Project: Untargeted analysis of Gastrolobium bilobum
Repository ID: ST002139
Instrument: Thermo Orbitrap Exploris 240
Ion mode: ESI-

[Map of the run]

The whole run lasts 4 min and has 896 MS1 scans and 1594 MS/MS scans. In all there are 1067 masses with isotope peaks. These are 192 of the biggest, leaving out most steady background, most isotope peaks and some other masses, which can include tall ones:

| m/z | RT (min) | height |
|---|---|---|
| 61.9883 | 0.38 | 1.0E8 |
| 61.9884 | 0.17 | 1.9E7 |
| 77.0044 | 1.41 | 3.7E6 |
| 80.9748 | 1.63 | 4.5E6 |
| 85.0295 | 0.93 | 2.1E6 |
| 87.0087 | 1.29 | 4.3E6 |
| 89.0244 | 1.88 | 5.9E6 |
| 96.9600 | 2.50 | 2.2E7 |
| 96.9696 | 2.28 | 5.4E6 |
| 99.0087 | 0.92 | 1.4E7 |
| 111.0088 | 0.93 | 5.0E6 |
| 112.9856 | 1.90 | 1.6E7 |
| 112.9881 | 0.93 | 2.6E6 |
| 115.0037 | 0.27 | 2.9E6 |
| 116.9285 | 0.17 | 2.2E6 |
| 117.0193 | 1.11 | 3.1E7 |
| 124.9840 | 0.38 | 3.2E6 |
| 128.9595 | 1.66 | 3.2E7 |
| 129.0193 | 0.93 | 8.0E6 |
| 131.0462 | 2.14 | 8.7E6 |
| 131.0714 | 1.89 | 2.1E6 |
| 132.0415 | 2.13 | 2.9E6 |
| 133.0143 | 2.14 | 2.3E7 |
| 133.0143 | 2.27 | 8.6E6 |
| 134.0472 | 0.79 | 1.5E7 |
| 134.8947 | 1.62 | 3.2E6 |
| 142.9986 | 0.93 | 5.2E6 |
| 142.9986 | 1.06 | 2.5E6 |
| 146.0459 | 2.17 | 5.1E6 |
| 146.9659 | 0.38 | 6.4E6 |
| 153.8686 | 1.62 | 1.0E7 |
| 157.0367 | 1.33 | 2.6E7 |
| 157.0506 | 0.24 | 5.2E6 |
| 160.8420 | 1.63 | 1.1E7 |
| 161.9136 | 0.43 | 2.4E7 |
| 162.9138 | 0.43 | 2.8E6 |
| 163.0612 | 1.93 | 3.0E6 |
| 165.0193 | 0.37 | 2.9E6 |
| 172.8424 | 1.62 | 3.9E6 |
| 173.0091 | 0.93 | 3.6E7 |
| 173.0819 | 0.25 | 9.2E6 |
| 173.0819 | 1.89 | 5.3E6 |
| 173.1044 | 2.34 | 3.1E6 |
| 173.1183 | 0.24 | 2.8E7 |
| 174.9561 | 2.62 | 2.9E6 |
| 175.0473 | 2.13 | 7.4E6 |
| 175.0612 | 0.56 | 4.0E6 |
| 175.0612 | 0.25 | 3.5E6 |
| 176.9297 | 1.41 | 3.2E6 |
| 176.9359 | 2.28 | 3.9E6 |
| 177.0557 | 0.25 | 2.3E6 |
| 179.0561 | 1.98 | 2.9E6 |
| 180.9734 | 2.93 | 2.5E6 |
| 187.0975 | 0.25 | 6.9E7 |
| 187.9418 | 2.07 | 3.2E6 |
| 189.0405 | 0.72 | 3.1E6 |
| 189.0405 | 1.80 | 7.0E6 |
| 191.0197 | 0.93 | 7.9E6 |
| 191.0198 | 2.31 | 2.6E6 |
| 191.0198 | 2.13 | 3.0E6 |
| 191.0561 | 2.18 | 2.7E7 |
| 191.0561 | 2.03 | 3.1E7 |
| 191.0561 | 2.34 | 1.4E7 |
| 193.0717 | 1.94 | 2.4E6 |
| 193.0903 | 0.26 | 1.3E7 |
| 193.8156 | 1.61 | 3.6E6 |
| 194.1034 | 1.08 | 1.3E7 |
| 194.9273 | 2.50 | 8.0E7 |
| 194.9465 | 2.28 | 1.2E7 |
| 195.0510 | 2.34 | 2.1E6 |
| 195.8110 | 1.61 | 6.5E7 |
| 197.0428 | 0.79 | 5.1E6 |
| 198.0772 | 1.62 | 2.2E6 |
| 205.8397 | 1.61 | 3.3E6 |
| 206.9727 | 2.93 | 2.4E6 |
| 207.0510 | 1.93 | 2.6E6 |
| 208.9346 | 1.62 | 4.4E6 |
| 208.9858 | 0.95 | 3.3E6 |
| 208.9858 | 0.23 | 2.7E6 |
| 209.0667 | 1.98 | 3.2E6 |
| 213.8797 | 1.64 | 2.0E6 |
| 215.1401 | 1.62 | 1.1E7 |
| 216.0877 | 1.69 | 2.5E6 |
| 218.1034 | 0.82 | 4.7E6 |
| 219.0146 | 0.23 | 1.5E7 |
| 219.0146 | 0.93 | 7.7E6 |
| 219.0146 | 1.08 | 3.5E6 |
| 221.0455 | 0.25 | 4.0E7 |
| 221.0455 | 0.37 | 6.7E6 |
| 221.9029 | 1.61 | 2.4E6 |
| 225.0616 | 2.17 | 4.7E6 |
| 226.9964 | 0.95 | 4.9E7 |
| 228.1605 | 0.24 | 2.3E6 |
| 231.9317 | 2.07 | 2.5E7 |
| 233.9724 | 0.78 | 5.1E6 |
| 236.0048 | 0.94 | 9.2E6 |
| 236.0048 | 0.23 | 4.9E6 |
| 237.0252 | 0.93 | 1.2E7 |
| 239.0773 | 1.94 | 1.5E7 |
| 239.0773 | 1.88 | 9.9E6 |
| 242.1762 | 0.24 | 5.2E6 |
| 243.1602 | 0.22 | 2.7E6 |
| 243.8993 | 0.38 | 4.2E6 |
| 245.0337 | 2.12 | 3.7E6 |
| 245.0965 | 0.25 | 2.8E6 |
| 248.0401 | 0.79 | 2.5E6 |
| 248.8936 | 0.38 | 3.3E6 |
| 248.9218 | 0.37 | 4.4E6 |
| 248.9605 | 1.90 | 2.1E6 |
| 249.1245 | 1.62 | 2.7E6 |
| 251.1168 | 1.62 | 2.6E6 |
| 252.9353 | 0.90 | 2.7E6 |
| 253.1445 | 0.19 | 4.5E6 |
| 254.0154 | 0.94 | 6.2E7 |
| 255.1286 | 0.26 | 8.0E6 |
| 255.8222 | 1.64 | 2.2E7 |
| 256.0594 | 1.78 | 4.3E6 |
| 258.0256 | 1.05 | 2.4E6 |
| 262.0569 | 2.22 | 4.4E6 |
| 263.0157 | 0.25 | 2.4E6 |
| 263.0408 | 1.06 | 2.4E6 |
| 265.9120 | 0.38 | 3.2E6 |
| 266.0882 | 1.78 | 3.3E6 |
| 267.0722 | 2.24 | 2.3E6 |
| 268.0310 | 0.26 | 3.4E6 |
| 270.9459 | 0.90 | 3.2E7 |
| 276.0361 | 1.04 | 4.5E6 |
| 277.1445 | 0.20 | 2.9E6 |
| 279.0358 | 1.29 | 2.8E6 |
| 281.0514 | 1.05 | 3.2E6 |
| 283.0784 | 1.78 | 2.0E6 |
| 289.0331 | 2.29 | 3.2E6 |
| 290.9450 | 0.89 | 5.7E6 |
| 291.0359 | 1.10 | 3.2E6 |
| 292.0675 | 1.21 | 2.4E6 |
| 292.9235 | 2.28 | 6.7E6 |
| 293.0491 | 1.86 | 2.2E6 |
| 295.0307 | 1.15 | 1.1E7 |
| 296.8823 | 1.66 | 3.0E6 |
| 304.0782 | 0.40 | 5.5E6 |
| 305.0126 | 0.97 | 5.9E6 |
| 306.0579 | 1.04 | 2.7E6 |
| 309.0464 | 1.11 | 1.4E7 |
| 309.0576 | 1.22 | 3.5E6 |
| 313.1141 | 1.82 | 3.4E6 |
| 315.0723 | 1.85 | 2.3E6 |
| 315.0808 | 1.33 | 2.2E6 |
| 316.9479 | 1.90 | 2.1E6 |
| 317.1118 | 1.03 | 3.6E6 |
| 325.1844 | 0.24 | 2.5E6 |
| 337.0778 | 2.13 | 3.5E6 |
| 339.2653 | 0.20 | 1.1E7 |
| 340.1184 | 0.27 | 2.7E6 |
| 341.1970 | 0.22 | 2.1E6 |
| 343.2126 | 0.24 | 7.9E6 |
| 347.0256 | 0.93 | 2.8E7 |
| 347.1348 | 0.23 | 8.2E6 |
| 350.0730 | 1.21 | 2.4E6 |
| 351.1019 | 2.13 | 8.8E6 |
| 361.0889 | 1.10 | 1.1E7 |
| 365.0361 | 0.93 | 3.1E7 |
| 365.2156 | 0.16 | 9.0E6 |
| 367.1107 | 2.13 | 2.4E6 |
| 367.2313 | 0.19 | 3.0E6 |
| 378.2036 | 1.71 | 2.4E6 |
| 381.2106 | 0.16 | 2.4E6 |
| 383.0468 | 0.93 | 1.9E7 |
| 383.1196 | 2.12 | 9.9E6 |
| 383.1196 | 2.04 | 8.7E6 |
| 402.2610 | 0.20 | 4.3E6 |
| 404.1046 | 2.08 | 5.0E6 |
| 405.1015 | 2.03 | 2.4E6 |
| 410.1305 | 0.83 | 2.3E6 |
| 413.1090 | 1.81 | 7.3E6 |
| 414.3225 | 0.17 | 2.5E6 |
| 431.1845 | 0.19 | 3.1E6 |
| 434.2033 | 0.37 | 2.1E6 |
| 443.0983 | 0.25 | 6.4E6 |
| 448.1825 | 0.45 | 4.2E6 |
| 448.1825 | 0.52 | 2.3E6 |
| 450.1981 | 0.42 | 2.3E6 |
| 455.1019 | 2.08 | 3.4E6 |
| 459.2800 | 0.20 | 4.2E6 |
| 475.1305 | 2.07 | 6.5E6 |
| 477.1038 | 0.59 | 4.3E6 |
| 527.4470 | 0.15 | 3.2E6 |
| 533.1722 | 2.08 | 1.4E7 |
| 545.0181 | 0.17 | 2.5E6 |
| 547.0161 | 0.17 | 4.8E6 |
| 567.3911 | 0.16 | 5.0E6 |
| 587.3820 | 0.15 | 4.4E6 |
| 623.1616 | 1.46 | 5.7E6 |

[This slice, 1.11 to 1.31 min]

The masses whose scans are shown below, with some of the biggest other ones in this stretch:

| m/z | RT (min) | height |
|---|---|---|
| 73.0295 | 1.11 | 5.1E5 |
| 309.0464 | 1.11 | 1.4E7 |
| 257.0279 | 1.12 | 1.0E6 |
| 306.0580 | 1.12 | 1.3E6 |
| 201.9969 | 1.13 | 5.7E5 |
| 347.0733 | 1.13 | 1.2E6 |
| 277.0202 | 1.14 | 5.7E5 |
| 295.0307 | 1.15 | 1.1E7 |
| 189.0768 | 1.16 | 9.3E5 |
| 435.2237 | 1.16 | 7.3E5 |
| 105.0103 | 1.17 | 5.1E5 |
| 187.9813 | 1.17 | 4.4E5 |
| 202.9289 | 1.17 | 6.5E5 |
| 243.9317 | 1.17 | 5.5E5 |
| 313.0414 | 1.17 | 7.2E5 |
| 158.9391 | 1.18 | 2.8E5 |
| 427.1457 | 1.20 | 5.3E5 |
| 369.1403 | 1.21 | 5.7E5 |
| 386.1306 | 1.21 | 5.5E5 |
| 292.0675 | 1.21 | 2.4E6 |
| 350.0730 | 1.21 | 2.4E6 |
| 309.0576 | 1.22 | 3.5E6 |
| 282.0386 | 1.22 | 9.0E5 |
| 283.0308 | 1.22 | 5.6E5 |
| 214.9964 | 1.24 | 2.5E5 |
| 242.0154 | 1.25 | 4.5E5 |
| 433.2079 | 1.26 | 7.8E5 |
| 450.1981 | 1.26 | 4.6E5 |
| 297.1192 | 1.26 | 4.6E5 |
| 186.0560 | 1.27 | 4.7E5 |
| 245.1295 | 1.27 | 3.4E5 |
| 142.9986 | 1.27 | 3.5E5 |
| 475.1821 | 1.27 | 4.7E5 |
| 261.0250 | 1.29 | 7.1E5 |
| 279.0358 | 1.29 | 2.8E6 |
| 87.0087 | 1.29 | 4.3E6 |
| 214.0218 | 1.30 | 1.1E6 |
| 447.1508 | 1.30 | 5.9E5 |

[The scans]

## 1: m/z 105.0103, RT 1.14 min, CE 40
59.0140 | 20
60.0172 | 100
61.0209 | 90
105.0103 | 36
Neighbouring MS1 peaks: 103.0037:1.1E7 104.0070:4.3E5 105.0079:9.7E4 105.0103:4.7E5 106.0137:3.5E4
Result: Neutral losses: CO2 to 61.0209.

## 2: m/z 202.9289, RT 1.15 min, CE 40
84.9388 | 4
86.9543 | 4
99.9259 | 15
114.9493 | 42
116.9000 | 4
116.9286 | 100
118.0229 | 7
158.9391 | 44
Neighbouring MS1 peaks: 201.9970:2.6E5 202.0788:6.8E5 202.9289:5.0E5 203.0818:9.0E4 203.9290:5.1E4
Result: Likely inorganic or metal-containing ion. Confidence 0.80.

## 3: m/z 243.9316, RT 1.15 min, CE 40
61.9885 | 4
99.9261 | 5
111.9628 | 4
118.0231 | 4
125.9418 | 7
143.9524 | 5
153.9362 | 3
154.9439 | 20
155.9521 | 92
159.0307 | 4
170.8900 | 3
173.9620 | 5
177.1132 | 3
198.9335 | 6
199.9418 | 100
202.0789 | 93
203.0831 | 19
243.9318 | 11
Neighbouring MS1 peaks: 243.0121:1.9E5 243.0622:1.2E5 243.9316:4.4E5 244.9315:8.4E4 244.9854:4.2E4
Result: Likely inorganic or metal-containing ion. Confidence 0.80.

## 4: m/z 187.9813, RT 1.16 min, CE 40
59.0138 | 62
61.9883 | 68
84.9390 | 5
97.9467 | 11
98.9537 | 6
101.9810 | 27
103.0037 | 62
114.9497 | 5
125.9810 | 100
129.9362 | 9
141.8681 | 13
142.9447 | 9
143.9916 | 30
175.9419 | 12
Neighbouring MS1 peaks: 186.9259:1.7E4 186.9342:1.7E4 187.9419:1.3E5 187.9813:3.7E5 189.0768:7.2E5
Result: Neutral losses: CO2 to 143.9916, C3H2O3 to 101.9810.

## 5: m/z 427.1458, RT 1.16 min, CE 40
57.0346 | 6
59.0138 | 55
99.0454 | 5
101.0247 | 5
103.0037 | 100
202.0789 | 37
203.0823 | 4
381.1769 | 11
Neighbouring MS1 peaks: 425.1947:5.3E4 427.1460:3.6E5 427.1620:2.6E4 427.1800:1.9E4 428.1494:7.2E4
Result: Ion formula probably C16H27O13-. Confidence 0.51.
Assigned peaks: m/z 57.0346 C3H5O-; m/z 59.0138 C2H3O2-; m/z 99.0454 C5H7O2-; m/z 101.0247 C4H5O3-; m/z 103.0037 C3H3O4-

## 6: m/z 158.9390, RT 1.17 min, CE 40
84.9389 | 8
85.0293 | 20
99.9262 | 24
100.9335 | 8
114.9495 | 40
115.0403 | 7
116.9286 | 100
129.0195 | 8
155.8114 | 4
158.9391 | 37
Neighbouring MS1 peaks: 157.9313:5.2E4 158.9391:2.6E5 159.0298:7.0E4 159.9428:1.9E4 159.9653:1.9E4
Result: Likely inorganic or metal-containing ion. Confidence 0.80.

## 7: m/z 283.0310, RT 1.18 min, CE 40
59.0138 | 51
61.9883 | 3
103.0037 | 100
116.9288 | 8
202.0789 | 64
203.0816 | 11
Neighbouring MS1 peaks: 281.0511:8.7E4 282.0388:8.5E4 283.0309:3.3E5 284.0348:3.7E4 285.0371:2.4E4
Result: Not annotated.

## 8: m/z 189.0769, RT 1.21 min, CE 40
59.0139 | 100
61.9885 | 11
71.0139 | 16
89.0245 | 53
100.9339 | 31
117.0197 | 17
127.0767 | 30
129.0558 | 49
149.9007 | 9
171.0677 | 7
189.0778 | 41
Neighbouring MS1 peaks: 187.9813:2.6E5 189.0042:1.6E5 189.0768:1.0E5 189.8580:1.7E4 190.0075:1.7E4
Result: The ion is C8H13O5-. Confidence 0.99.
Assigned peaks: m/z 59.0139 C2H3O2-; m/z 71.0139 C3H3O2-; m/z 89.0245 C3H5O3-; m/z 117.0197 C4H5O4- (loss of C4H8O); m/z 127.0767 C7H11O2- (loss of CH2O3); m/z 129.0558 C6H9O3- (loss of C2H4O2); m/z 189.0778 C8H13O5- precursor

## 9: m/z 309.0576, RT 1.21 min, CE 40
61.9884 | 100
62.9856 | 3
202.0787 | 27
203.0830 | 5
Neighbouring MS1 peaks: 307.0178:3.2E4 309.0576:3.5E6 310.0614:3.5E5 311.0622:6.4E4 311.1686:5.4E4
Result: Ranked ion formulas (unconfirmed): C9H13N2O10-, score 0.55.

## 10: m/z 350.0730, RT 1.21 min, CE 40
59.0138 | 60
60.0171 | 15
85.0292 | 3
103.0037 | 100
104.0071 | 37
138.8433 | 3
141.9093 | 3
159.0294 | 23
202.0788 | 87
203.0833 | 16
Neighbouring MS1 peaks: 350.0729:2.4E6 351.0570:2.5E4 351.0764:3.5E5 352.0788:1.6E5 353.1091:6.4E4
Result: No annotation.

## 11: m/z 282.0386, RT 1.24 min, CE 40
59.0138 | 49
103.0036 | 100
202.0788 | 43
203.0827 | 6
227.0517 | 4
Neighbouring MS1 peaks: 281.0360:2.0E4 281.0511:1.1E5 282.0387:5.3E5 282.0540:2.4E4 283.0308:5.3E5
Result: Unassigned.

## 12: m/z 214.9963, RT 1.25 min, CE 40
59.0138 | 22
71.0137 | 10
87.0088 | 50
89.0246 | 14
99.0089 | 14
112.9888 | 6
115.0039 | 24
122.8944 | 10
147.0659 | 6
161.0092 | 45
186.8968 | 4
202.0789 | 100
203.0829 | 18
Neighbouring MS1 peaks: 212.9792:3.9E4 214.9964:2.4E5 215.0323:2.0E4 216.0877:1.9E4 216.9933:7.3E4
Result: Not annotated.

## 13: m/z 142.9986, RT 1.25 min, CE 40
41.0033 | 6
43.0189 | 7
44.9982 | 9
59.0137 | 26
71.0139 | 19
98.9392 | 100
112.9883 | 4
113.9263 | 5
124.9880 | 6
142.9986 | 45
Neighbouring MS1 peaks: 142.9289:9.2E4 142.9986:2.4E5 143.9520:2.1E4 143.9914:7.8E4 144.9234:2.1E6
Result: Ion C5H3O5-, likely [M-H]- of C5H4O5; structure open. Some main peaks are unassigned, so the spectrum may be mixed.

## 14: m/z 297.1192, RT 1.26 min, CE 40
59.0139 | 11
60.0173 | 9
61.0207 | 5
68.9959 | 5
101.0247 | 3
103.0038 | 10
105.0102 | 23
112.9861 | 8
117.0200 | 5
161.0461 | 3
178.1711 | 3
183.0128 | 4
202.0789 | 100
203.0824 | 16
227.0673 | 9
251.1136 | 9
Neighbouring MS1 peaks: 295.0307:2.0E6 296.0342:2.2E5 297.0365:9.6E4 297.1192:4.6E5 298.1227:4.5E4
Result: Ion formula probably C11H21O9-. The call may need more than this one scan. Some main peaks are unassigned, so the spectrum may be mixed.

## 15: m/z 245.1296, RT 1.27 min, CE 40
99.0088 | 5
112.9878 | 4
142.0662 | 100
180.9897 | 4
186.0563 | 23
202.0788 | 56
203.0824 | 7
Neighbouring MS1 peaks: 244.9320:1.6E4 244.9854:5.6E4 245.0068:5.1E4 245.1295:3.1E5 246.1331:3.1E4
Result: Ion formula probably C14H17N2O2-. Confidence 0.67.
Assigned peaks: m/z 142.0662 C10H8N-; m/z 186.0563 C11H8NO2- (loss of C3H9N)

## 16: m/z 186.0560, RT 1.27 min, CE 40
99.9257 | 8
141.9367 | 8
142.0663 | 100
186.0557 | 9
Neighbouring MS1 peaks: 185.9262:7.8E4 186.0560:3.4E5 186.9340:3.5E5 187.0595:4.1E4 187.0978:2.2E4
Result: Comes out with scan 15, which has this ion among its fragments, so it may be a piece formed before the scan. Going by this scan only: Ion C11H8NO2-, likely [M-H]- of C11H9NO2; structure open. Confidence 0.99.
Assigned peaks: m/z 142.0663 C10H8N- (loss of CO2); m/z 186.0557 C11H8NO2- precursor
Chance of each structure for C11H9NO2 [M-H]-: 0.19 3-amino-2-naphthoic acid, Nc1cc2ccccc2cc1C(=O)O; 0.04 Indoleacrylic acid, O=C(O)C=Cc1c[nH]c2ccccc12; 0.77 none of these

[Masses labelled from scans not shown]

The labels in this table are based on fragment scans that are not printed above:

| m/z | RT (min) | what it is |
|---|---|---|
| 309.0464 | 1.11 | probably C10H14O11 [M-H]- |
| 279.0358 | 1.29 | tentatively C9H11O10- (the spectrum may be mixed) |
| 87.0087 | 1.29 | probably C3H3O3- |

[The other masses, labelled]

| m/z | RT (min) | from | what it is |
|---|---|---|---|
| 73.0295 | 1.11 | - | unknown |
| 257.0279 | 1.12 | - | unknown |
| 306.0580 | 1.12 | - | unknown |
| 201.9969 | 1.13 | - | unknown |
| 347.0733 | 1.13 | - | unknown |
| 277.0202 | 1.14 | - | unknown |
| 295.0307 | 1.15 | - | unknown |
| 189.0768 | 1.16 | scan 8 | C8H13O5- |
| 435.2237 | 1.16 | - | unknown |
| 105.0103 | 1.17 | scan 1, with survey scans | probably an isotope peak of 103.0037 |
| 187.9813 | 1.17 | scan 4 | unknown |
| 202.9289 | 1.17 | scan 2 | probably an inorganic or metal-containing ion |
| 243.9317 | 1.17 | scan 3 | probably an inorganic or metal-containing ion |
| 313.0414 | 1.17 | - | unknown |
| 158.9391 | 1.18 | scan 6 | probably an inorganic or metal-containing ion |
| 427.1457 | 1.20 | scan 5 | tentatively C16H27O13- |
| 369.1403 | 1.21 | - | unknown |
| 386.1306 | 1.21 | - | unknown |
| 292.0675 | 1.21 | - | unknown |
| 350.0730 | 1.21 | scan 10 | unknown |
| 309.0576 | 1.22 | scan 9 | unknown |
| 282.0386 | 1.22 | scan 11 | unknown |
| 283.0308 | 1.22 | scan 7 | unknown |
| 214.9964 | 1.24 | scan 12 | unknown |
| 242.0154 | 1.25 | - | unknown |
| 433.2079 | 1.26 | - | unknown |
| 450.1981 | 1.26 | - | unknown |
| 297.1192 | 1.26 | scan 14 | tentatively C11H21O9- (the spectrum may be mixed) |
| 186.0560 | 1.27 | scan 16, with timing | C11H8NO2-, probably an in-source fragment of the molecule that gives 245.1295 (tentatively C14H17N2O2-) |
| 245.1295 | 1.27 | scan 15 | tentatively C14H17N2O2- |
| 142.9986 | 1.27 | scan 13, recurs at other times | probably C5H4O5 [M-H]- (the spectrum may be mixed) (perhaps background, or a peak's tail) |
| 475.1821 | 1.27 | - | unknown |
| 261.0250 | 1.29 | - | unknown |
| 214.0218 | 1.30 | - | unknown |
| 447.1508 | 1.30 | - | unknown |